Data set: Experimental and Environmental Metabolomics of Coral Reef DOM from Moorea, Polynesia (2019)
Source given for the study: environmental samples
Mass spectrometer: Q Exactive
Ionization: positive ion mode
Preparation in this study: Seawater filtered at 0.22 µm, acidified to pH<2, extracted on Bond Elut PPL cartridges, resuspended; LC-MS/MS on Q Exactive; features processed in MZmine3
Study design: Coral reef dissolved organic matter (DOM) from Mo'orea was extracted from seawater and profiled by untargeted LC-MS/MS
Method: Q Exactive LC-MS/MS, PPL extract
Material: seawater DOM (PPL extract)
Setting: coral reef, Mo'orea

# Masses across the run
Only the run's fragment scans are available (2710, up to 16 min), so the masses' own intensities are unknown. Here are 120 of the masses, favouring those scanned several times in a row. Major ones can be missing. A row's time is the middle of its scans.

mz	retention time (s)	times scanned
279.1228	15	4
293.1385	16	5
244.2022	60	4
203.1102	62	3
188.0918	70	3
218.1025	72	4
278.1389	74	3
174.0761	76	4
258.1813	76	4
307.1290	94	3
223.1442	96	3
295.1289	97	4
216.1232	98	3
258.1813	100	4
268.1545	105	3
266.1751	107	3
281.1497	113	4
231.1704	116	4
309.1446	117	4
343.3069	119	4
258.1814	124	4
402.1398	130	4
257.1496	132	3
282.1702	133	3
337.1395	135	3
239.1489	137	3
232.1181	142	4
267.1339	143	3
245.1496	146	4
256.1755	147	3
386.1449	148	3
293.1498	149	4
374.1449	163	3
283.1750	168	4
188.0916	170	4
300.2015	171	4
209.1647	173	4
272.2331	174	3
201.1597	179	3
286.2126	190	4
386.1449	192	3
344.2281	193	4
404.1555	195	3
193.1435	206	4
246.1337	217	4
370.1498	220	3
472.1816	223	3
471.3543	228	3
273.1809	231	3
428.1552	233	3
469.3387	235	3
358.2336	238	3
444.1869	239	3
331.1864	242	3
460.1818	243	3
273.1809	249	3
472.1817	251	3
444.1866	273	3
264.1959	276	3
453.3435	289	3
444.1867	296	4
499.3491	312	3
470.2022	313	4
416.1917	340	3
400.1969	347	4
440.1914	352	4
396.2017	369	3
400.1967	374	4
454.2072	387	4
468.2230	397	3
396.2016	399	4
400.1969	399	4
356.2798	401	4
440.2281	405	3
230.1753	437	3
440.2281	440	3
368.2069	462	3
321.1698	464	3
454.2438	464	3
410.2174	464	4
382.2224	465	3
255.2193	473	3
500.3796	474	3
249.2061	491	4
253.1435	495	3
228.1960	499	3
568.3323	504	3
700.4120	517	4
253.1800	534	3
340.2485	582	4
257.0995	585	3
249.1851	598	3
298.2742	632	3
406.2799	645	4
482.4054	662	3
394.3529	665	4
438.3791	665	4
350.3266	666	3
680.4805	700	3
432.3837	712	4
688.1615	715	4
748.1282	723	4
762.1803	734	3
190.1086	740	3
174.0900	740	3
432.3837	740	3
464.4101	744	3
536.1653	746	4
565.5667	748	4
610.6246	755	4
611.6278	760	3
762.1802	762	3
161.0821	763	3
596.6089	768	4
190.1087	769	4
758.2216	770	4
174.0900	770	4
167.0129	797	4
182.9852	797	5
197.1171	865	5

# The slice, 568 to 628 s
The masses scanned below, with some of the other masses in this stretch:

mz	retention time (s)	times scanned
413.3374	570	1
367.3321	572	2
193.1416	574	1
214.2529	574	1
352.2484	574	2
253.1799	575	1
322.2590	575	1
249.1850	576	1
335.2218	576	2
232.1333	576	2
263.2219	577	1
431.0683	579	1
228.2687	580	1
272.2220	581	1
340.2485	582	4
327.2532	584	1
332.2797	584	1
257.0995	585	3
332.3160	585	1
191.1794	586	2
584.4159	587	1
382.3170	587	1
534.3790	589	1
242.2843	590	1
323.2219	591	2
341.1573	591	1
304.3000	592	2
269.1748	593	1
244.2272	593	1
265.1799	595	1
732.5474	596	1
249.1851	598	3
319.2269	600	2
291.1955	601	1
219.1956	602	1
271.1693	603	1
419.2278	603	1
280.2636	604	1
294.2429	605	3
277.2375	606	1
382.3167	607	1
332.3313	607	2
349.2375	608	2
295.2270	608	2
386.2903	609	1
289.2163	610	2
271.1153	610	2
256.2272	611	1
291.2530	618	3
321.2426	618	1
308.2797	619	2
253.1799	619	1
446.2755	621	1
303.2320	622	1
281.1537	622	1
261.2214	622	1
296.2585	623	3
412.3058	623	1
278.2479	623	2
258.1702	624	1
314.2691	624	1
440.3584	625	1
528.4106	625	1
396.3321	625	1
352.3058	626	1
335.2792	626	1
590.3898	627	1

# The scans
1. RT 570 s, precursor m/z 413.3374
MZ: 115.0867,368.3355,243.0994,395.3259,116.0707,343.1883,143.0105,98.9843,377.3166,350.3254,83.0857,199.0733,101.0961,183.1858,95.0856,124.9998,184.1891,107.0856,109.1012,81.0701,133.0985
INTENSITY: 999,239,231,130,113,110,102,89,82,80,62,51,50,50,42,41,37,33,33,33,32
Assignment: C23H45N2O4+; most likely C23H44N2O4 as [M+H]+. No structure assigned. Likely class: Carboxylic acids and derivatives.
Assigned peaks:
- 377.3166: C23H41N2O2+ (loss of 2 H2O)
- 183.1858: C11H23N2+
- 116.0707: C5H10NO2+
- 115.0867: C5H11N2O+
- 101.0961: C6H13O+
- 95.0856: C7H11+
- 83.0857: C6H11+

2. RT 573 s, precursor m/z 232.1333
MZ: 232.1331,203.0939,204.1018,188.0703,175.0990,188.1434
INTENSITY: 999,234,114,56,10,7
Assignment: Level 2: 7-Diethylamino-4-methylcoumarin | C14H17NO2 | [M+H]+ | CCN(CC)c1ccc2c(C)cc(=O)oc2c1. Compound class: Coumarins and derivatives.
Assigned peaks:
- 232.1331: C14H18NO2+ precursor
- 204.1018: C12H14NO2+ (loss of C2H4)
- 203.0939: C12H13NO2+•
- 188.1434: C13H18N+ (loss of CO2)
- 188.0703: C11H10NO2+ (loss of C3H8)

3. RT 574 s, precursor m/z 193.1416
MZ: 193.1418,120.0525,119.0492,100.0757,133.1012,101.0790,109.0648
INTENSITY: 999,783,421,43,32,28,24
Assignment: The ion is C12H18NO+. What was isolated is the M+1 isotope of that ion.

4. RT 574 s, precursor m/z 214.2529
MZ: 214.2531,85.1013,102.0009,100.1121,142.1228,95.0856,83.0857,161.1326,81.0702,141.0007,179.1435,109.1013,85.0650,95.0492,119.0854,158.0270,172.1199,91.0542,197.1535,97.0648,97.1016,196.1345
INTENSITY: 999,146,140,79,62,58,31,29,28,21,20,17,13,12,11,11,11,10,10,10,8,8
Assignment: C14H32N+; most likely C14H31N as [M+H]+. No structure assigned.

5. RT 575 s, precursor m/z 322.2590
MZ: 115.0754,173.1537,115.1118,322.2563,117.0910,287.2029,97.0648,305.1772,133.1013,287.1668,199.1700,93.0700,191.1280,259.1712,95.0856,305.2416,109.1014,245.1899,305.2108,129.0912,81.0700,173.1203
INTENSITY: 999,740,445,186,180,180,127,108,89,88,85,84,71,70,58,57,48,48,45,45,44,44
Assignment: C16H36NO5+; most likely C16H32O5 as [M+NH4]+. No structure assigned.
Assigned peaks:
- 322.2563: C16H36NO5+ precursor
- 191.1280: C9H19O4+
- 173.1537: C10H21O2+
- 133.1013: C10H13+
- 129.0912: C7H13O2+
- 117.0910: C6H13O2+
- 115.1118: C7H15O+
- 115.0754: C6H11O2+
- 109.1014: C8H13+
- 97.0648: C6H9O+
- 95.0856: C7H11+
- 93.0700: C7H9+
- 81.0700: C6H9+

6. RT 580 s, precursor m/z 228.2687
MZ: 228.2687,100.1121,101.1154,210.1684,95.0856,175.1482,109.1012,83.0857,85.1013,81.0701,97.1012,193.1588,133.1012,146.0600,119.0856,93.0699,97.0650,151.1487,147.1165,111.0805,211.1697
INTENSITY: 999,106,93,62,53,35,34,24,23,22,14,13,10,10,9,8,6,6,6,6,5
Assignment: Ion formula probably C15H34N+. This scan alone may not settle the call.

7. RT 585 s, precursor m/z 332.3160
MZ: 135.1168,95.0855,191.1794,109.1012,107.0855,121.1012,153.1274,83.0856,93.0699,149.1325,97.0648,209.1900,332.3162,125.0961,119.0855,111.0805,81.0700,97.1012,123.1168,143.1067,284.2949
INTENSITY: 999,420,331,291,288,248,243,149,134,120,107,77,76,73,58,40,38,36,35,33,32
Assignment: The ion is C19H42NO3+. This ion alone may not settle the call.
Assigned peaks:
- 332.3162: C19H42NO3+ precursor
- 153.1274: C10H17O+
- 149.1325: C11H17+
- 135.1168: C10H15+
- 125.0961: C8H13O+
- 121.1012: C9H13+
- 119.0855: C9H11+
- 111.0805: C7H11O+
- 109.1012: C8H13+
- 107.0855: C8H11+
- 97.0648: C6H9O+
- 95.0855: C7H11+
- 93.0699: C7H9+
- 83.0856: C6H11+

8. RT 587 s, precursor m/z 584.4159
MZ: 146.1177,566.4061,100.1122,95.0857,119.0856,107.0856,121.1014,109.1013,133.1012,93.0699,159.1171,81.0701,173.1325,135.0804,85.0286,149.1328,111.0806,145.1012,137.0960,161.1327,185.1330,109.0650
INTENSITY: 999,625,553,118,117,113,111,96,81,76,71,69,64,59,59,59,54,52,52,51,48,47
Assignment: The ion is C32H58NO8+.
Assigned peaks:
- 566.4061: C32H56NO7+ (loss of H2O)
- 185.1330: C14H17+
- 173.1325: C13H17+
- 161.1327: C12H17+
- 159.1171: C12H15+
- 149.1328: C11H17+
- 146.1177: C7H16NO2+
- 145.1012: C11H13+
- 137.0960: C9H13O+
- 135.0804: C9H11O+
- 133.1012: C10H13+
- 121.1014: C9H13+
- 119.0856: C9H11+
- 111.0806: C7H11O+
- 109.1013: C8H13+
- 109.0650: C7H9O+
- 107.0856: C8H11+
- 100.1122: C6H14N+
- 95.0857: C7H11+
- 93.0699: C7H9+
- 85.0286: C4H5O2+
- 81.0701: C6H9+

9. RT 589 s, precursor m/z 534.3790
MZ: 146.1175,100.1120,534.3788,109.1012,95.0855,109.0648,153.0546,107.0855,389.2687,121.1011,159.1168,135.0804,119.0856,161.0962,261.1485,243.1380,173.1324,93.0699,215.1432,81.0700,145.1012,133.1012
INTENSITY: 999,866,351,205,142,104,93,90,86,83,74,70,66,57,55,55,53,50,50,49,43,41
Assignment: The ion is C31H52NO6+.
Assigned peaks:
- 534.3788: C31H52NO6+ precursor
- 389.2687: C24H37O4+
- 261.1485: C16H21O3+
- 243.1380: C16H19O2+
- 215.1432: C15H19O+
- 173.1324: C13H17+
- 161.0962: C11H13O+
- 159.1168: C12H15+
- 153.0546: C8H9O3+
- 146.1175: C7H16NO2+
- 145.1012: C11H13+
- 135.0804: C9H11O+
- 133.1012: C10H13+
- 121.1011: C9H13+
- 119.0856: C9H11+
- 109.1012: C8H13+
- 109.0648: C7H9O+
- 107.0855: C8H11+
- 100.1120: C6H14N+
- 95.0855: C7H11+
- 93.0699: C7H9+
- 81.0700: C6H9+

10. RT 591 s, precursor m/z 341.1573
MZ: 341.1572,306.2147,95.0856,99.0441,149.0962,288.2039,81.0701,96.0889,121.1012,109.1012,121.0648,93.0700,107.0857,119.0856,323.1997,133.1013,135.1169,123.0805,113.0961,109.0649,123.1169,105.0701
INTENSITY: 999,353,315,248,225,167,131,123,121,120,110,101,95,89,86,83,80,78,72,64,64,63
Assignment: C15H26NaO7+; most likely C15H26O7 as [M+Na]+. No structure assigned. Likely class: Carboxylic acids and derivatives. This ion alone may not settle the call.
Assigned peaks:
- 341.1572: C15H26NaO7+ precursor
- 149.0962: C10H13O+
- 135.1169: C10H15+
- 133.1013: C10H13+
- 123.1169: C9H15+
- 123.0805: C8H11O+
- 121.1012: C9H13+
- 121.0648: C8H9O+
- 119.0856: C9H11+
- 113.0961: C7H13O+
- 109.1012: C8H13+
- 109.0649: C7H9O+
- 107.0857: C8H11+
- 105.0701: C8H9+
- 99.0441: C5H7O2+
- 95.0856: C7H11+
- 93.0700: C7H9+
- 81.0701: C6H9+

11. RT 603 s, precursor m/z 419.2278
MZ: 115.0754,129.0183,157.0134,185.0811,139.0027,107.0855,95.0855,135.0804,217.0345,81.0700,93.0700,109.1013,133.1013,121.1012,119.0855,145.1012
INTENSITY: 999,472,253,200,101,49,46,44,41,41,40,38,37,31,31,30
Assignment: C20H35O9+; most likely C20H34O9 as [M+H]+. No structure assigned.
Assigned peaks:
- 217.0345: C8H9O7+
- 185.0811: C9H13O4+
- 157.0134: C6H5O5+
- 135.0804: C9H11O+
- 129.0183: C5H5O4+
- 115.0754: C6H11O2+
- 107.0855: C8H11+
- 95.0855: C7H11+
- 81.0700: C6H9+
Possible structures for C20H34O9 [M+H]+ (probability):
- CCCCOC(=O)COC(=O)CC(O)(CC(=O)OCCCC)C(=O)OCCCC, p=9%
- CCCCOC(=O)COC(=O)C(O)(CC(=O)OCCCC)CC(=O)OCCCC, p=7%
- none of these, p=84%

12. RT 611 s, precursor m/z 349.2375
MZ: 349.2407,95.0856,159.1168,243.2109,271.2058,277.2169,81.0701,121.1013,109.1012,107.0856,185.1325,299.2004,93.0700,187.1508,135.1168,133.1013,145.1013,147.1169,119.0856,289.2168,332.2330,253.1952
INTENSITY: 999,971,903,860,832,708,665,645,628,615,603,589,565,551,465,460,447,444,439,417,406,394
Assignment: Mass differences fit C2H4O2 to 289.2168. Low-mass fragments fit 159.1168 C12H15+, 147.1169 C11H15+, 145.1013 C11H13+, 135.1168 C10H15+, 133.1013 C10H13+, 121.1013 C9H13+, 119.0856 C9H11+, 109.1012 C8H13+, 107.0856 C8H11+, 95.0856 C7H11+, 93.0700 C7H9+, 81.0701 C6H9+.

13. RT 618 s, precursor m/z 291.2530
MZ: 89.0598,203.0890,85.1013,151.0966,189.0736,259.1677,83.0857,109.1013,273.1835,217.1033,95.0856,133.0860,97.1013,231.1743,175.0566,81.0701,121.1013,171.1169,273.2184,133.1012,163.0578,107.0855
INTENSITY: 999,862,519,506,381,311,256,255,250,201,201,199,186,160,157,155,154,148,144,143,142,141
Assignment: C16H35O4+; most likely C16H34O4 as [M+H]+. No structure assigned.
Assigned peaks:
- 151.0966: C6H15O4+
- 133.1012: C10H13+
- 121.1013: C9H13+
- 109.1013: C8H13+
- 107.0855: C8H11+
- 97.1013: C7H13+
- 95.0856: C7H11+
- 85.1013: C6H13+
- 83.0857: C6H11+
- 81.0701: C6H9+
Possible structures for C16H34O4 [M+H]+ (probability):
- 2-[2-(2-decoxyethoxy)ethoxy]ethanol, CCCCCCCCCCOCCOCCOCCO, p=10%
- none of these, p=90%

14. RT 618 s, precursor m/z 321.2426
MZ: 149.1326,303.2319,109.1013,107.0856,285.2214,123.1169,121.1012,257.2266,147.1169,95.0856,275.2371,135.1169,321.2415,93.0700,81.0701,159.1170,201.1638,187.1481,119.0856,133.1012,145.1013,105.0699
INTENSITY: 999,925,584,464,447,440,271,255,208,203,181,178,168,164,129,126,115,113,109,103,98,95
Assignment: The ion is C20H33O3+. Likely class: Prenol lipids.
Assigned peaks:
- 321.2415: C20H33O3+ precursor
- 303.2319: C20H31O2+ (loss of H2O)
- 285.2214: C20H29O+ (loss of 2 H2O)
- 275.2371: C19H31O+ (loss of CH2O2)
- 257.2266: C19H29+ (loss of CH2O2 + H2O)
- 201.1638: C15H21+
- 187.1481: C14H19+
- 159.1170: C12H15+
- 149.1326: C11H17+
- 147.1169: C11H15+
- 145.1013: C11H13+
- 135.1169: C10H15+
- 133.1012: C10H13+
- 123.1169: C9H15+
- 121.1012: C9H13+
- 119.0856: C9H11+
- 109.1013: C8H13+
- 107.0856: C8H11+
- 105.0699: C8H9+
- 95.0856: C7H11+
- 93.0700: C7H9+
- 81.0701: C6H9+

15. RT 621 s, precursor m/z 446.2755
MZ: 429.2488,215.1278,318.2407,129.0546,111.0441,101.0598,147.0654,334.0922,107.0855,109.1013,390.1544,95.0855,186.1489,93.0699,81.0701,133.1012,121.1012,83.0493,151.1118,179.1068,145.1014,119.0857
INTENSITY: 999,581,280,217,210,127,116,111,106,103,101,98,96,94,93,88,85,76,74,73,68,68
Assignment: The ion is C22H40NO8+.
Assigned peaks:
- 429.2488: C22H37O8+ (loss of NH3)
- 215.1278: C11H19O4+
- 186.1489: C10H20NO2+
- 179.1068: C11H15O2+
- 151.1118: C10H15O+
- 147.0654: C6H11O4+
- 145.1014: C11H13+
- 133.1012: C10H13+
- 129.0546: C6H9O3+
- 121.1012: C9H13+
- 119.0857: C9H11+
- 111.0441: C6H7O2+
- 109.1013: C8H13+
- 107.0855: C8H11+
- 101.0598: C5H9O2+
- 95.0855: C7H11+
- 93.0699: C7H9+
- 83.0493: C5H7O+
- 81.0701: C6H9+

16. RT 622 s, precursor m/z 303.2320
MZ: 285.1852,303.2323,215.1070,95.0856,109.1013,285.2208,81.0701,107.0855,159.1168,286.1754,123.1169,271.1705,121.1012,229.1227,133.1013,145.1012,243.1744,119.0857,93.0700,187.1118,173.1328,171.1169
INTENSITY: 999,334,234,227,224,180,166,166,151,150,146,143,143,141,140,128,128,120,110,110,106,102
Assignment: The ion is C20H31O2+.
Assigned peaks:
- 303.2323: C20H31O2+ precursor
- 285.2208: C20H29O+ (loss of H2O)
- 243.1744: C17H23O+ (loss of C3H8O)
- 187.1118: C13H15O+
- 173.1328: C13H17+
- 171.1169: C13H15+
- 159.1168: C12H15+
- 145.1012: C11H13+
- 133.1013: C10H13+
- 123.1169: C9H15+
- 121.1012: C9H13+
- 119.0857: C9H11+
- 109.1013: C8H13+
- 107.0855: C8H11+
- 95.0856: C7H11+
- 93.0700: C7H9+
- 81.0701: C6H9+

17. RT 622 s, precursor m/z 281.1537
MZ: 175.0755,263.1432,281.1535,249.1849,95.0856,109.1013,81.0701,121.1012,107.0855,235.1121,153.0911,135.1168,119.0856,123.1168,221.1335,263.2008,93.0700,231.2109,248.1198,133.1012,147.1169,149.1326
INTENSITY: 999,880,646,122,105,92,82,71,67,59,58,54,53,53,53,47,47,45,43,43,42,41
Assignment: The ion is C19H21O2+.
Assigned peaks:
- 281.1535: C19H21O2+ precursor
- 263.1432: C19H19O+ (loss of H2O)
- 235.1121: C17H15O+ (loss of C2H6O)
- 221.1335: C17H17+ (loss of C2H4O2)
- 175.0755: C11H11O2+
- 153.0911: C9H13O2+
- 149.1326: C11H17+
- 147.1169: C11H15+
- 135.1168: C10H15+
- 133.1012: C10H13+
- 123.1168: C9H15+
- 121.1012: C9H13+
- 119.0856: C9H11+
- 109.1013: C8H13+
- 107.0855: C8H11+
- 95.0856: C7H11+
- 93.0700: C7H9+
- 81.0701: C6H9+

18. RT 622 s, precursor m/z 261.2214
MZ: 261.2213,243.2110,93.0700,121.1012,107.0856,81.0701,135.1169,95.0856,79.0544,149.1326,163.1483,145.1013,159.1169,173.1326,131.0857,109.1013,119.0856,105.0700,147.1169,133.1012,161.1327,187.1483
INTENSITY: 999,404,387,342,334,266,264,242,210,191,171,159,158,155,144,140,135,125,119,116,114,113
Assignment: The ion is C18H29O+.
Assigned peaks:
- 261.2213: C18H29O+ precursor
- 243.2110: C18H27+ (loss of H2O)
- 187.1483: C14H19+ (loss of C4H10O)
- 173.1326: C13H17+ (loss of C5H12O)
- 163.1483: C12H19+ (loss of C6H10O)
- 161.1327: C12H17+
- 159.1169: C12H15+
- 149.1326: C11H17+
- 147.1169: C11H15+
- 145.1013: C11H13+
- 135.1169: C10H15+
- 133.1012: C10H13+
- 131.0857: C10H11+
- 121.1012: C9H13+
- 119.0856: C9H11+
- 109.1013: C8H13+
- 107.0856: C8H11+
- 105.0700: C8H9+
- 95.0856: C7H11+
- 93.0700: C7H9+
- 81.0701: C6H9+
- 79.0544: C6H7+

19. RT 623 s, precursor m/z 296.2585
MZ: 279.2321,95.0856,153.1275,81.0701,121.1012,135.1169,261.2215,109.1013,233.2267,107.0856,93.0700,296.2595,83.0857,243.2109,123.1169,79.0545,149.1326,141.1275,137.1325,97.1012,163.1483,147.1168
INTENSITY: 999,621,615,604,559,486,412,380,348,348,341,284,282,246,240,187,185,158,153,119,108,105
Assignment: The ion is C18H34NO2+.
Assigned peaks:
- 296.2595: C18H34NO2+ precursor
- 279.2321: C18H31O2+ (loss of NH3)
- 261.2215: C18H29O+ (loss of H2O + NH3)
- 243.2109: C18H27+ (loss of 2 H2O + NH3)
- 233.2267: C17H29+ (loss of CH5NO2)
- 163.1483: C12H19+
- 153.1275: C10H17O+
- 149.1326: C11H17+
- 147.1168: C11H15+
- 141.1275: C9H17O+
- 137.1325: C10H17+
- 135.1169: C10H15+
- 123.1169: C9H15+
- 121.1012: C9H13+
- 109.1013: C8H13+
- 107.0856: C8H11+
- 97.1012: C7H13+
- 95.0856: C7H11+
- 93.0700: C7H9+
- 83.0857: C6H11+
- 81.0701: C6H9+
- 79.0545: C6H7+

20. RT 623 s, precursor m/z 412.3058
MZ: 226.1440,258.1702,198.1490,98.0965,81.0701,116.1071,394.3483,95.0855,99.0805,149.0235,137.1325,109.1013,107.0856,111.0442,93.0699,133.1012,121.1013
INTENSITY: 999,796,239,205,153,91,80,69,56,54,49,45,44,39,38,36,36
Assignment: The ion is C23H42NO5+.
Assigned peaks:
- 258.1702: C13H24NO4+
- 226.1440: C12H20NO3+
- 198.1490: C11H20NO2+
- 149.0235: C8H5O3+
- 137.1325: C10H17+
- 116.1071: C6H14NO+
- 109.1013: C8H13+
- 107.0856: C8H11+
- 99.0805: C6H11O+
- 98.0965: C6H12N+
- 95.0855: C7H11+
- 81.0701: C6H9+

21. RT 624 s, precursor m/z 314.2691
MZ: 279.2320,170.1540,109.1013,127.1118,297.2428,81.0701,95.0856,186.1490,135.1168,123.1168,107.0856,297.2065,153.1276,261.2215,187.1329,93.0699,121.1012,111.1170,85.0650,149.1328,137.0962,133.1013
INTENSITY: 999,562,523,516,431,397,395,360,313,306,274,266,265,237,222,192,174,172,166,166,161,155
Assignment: The ion is C18H36NO3+.
Assigned peaks:
- 297.2428: C18H33O3+ (loss of NH3)
- 279.2320: C18H31O2+ (loss of H2O + NH3)
- 261.2215: C18H29O+ (loss of 2 H2O + NH3)
- 187.1329: C10H19O3+
- 186.1490: C10H20NO2+
- 170.1540: C10H20NO+
- 153.1276: C10H17O+
- 149.1328: C11H17+
- 137.0962: C9H13O+
- 135.1168: C10H15+
- 133.1013: C10H13+
- 127.1118: C8H15O+
- 123.1168: C9H15+
- 121.1012: C9H13+
- 111.1170: C8H15+
- 109.1013: C8H13+
- 107.0856: C8H11+
- 95.0856: C7H11+
- 93.0699: C7H9+
- 85.0650: C5H9O+
- 81.0701: C6H9+

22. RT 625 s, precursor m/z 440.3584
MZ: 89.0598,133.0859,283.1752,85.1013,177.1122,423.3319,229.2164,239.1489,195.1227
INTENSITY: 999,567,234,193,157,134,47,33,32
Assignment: C22H50NO7+; most likely C22H46O7 as [M+NH4]+. No structure assigned. Likely class: Organooxygen compounds.
Assigned peaks:
- 423.3319: C22H47O7+ (loss of NH3)
- 283.1752: C12H27O7+
- 229.2164: C14H29O2+
- 177.1122: C8H17O4+
- 133.0859: C6H13O3+
- 89.0598: C4H9O2+
- 85.1013: C6H13+
Possible structures for C22H46O7 [M+NH4]+ (probability):
- CCCCCCCCCCOCCOCCOCCOCCOCCOCCO, p=45%
- CC(C)CCCCCCCOCCOCCOCCOCCOCCOCCO, p=6%
- none of these, p=49%

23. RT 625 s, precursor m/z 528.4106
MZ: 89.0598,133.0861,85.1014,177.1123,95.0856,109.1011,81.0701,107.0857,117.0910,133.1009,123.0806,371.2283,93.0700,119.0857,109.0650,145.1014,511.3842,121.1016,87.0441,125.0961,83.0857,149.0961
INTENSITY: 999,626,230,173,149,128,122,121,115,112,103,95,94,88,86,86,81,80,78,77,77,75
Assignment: C26H58NO9+; most likely C26H54O9 as [M+NH4]+. No structure assigned. Likely class: Organooxygen compounds.
Assigned peaks:
- 511.3842: C26H55O9+ (loss of NH3)
- 371.2283: C16H35O9+
- 177.1123: C8H17O4+
- 149.0961: C10H13O+
- 145.1014: C11H13+
- 133.1009: C10H13+
- 133.0861: C6H13O3+
- 125.0961: C8H13O+
- 123.0806: C8H11O+
- 121.1016: C9H13+
- 119.0857: C9H11+
- 117.0910: C6H13O2+
- 109.1011: C8H13+
- 109.0650: C7H9O+
- 107.0857: C8H11+
- 95.0856: C7H11+
- 93.0700: C7H9+
- 89.0598: C4H9O2+
- 87.0441: C4H7O2+
- 85.1014: C6H13+
- 83.0857: C6H11+
- 81.0701: C6H9+
Possible structures for C26H54O9 [M+NH4]+ (probability):
- CCCCCCCCCCOCCOCCOCCOCCOCCOCCOCCOCCO, p=46%
- CC(C)CCCCCCCOCCOCCOCCOCCOCCOCCOCCOCCO, p=5%
- none of these, p=49%

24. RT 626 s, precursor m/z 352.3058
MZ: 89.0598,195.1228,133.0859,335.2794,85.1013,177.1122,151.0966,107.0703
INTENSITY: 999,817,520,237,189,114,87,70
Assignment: C18H42NO5+; most likely C18H38O5 as [M+NH4]+. No structure assigned. Likely class: Organooxygen compounds.
Assigned peaks:
- 335.2794: C18H39O5+ (loss of NH3)
- 195.1228: C8H19O5+
- 151.0966: C6H15O4+
- 107.0703: C4H11O3+
- 85.1013: C6H13+
Possible structures for C18H38O5 [M+NH4]+ (probability):
- 2-[2-[2-(2-decoxyethoxy)ethoxy]ethoxy]ethanol, CCCCCCCCCCOCCOCCOCCOCCO, p=37%
- 2-[2-[2-[2-(8-methylnonoxy)ethoxy]ethoxy]ethoxy]ethanol, CC(C)CCCCCCCOCCOCCOCCOCCO, p=5%
- none of these, p=58%

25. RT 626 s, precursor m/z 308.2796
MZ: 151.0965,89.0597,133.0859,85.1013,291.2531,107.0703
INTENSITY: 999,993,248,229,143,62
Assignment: Appears at about the same time as scan 13, and together they fit one molecule, C16H34O4, as [M+H]+ there and [M+NH4]+ here. [M+NH4]+ of C16H34O4; a weak lead is 2-[2-(2-decoxyethoxy)ethoxy]ethanol, CCCCCCCCCCOCCOCCOCCO or something close to it. Likely class: Organooxygen compounds.
Assigned peaks:
- 291.2531: C16H35O4+ (loss of NH3)
- 151.0965: C6H15O4+
- 107.0703: C4H11O3+
- 85.1013: C6H13+

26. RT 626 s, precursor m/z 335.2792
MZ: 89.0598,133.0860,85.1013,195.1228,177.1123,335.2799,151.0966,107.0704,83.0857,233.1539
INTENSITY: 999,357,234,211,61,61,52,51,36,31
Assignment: Appears at about the same time as scan 24, and the two masses fit one molecule, C18H38O5, as [M+NH4]+ there and [M+H]+ here. The ion is then C18H39O5+.
Assigned peaks:
- 335.2799: C18H39O5+ precursor
- 195.1228: C8H19O5+
- 151.0966: C6H15O4+
- 107.0704: C4H11O3+
- 83.0857: C6H11+

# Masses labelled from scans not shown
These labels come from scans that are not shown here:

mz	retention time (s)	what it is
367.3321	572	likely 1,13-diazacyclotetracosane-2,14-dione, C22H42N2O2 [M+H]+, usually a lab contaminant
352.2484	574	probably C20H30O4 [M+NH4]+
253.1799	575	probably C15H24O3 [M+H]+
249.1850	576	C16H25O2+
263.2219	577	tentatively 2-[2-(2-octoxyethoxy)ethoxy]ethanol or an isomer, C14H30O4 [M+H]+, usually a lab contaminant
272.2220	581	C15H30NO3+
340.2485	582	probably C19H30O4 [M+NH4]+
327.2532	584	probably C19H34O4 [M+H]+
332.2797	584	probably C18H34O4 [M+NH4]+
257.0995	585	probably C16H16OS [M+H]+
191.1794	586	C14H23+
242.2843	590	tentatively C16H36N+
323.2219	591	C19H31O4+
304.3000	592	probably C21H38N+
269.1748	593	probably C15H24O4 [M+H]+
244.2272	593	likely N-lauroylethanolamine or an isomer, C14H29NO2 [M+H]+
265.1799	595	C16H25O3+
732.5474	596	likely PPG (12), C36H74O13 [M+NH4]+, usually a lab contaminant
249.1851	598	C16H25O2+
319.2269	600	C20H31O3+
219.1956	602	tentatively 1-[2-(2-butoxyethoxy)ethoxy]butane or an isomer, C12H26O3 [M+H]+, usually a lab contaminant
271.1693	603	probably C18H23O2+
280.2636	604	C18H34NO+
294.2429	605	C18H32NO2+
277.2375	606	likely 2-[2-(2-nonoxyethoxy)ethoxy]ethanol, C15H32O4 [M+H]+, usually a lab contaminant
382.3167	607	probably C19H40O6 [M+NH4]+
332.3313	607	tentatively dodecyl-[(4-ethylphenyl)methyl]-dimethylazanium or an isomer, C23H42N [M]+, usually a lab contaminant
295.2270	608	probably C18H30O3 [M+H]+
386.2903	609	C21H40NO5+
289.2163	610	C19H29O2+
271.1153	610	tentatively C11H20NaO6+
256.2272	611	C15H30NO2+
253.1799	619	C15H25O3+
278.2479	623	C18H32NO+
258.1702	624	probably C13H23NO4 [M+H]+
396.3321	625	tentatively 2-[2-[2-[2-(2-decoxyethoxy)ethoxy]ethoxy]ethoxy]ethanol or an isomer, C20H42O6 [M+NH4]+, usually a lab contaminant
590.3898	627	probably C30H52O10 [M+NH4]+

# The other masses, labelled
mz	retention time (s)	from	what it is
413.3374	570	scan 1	probably C23H44N2O4 [M+H]+
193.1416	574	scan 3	perhaps an isotope peak of C12H18NO+
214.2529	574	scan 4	probably C14H31N [M+H]+
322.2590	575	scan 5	probably C16H32O5 [M+NH4]+
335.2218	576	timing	probably [M+H]+ of the molecule that gives 352.2484 (C20H30O4)
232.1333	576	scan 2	putatively 7-Diethylamino-4-methylcoumarin, C14H17NO2 [M+H]+, usually a lab contaminant
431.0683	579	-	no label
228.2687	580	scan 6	tentatively C15H34N+
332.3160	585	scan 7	probably C19H42NO3+
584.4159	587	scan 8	C32H58NO8+
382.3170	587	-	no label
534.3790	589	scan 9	C31H52NO6+
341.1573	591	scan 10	probably C15H26O7 [M+Na]+
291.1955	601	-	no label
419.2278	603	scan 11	probably C20H34O9 [M+H]+
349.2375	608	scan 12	no label
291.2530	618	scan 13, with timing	probably [M+H]+ of the molecule that gives 308.2797 (tentatively 2-[2-(2-decoxyethoxy)ethoxy]ethanol or an isomer), usually a lab contaminant
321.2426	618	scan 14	C20H33O3+
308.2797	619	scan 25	tentatively 2-[2-(2-decoxyethoxy)ethoxy]ethanol or an isomer, C16H34O4 [M+NH4]+, usually a lab contaminant
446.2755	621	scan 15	C22H40NO8+
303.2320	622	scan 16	C20H31O2+
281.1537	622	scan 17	C19H21O2+
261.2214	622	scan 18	C18H29O+
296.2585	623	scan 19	C18H34NO2+
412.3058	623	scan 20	C23H42NO5+
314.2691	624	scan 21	C18H36NO3+
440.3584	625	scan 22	probably C22H46O7 [M+NH4]+, in a PEG-type series, so probably a contaminant
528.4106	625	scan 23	probably C26H54O9 [M+NH4]+, in a PEG-type series, so probably a contaminant
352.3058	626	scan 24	probably C18H38O5 [M+NH4]+, in a PEG-type series, so probably a contaminant
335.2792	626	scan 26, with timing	probably [M+H]+ of the molecule that gives 352.3058 (C18H38O5), in a PEG-type series, so probably a contaminant

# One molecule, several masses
- At 574 s, 2 masses probably come from one molecule, C20H30O4: 352.2484 [M+NH4]+ and 335.2218 [M+H]+.
- At 619 s, 2 masses probably come from one molecule, tentatively 2-[2-(2-decoxyethoxy)ethoxy]ethanol or an isomer (C16H34O4), usually a lab contaminant: 308.2797 [M+NH4]+ and 291.2530 [M+H]+.
- At 626 s, 2 masses probably come from one molecule, C18H38O5, in a PEG-type series, so probably a contaminant: 352.3058 [M+NH4]+ and 335.2792 [M+H]+.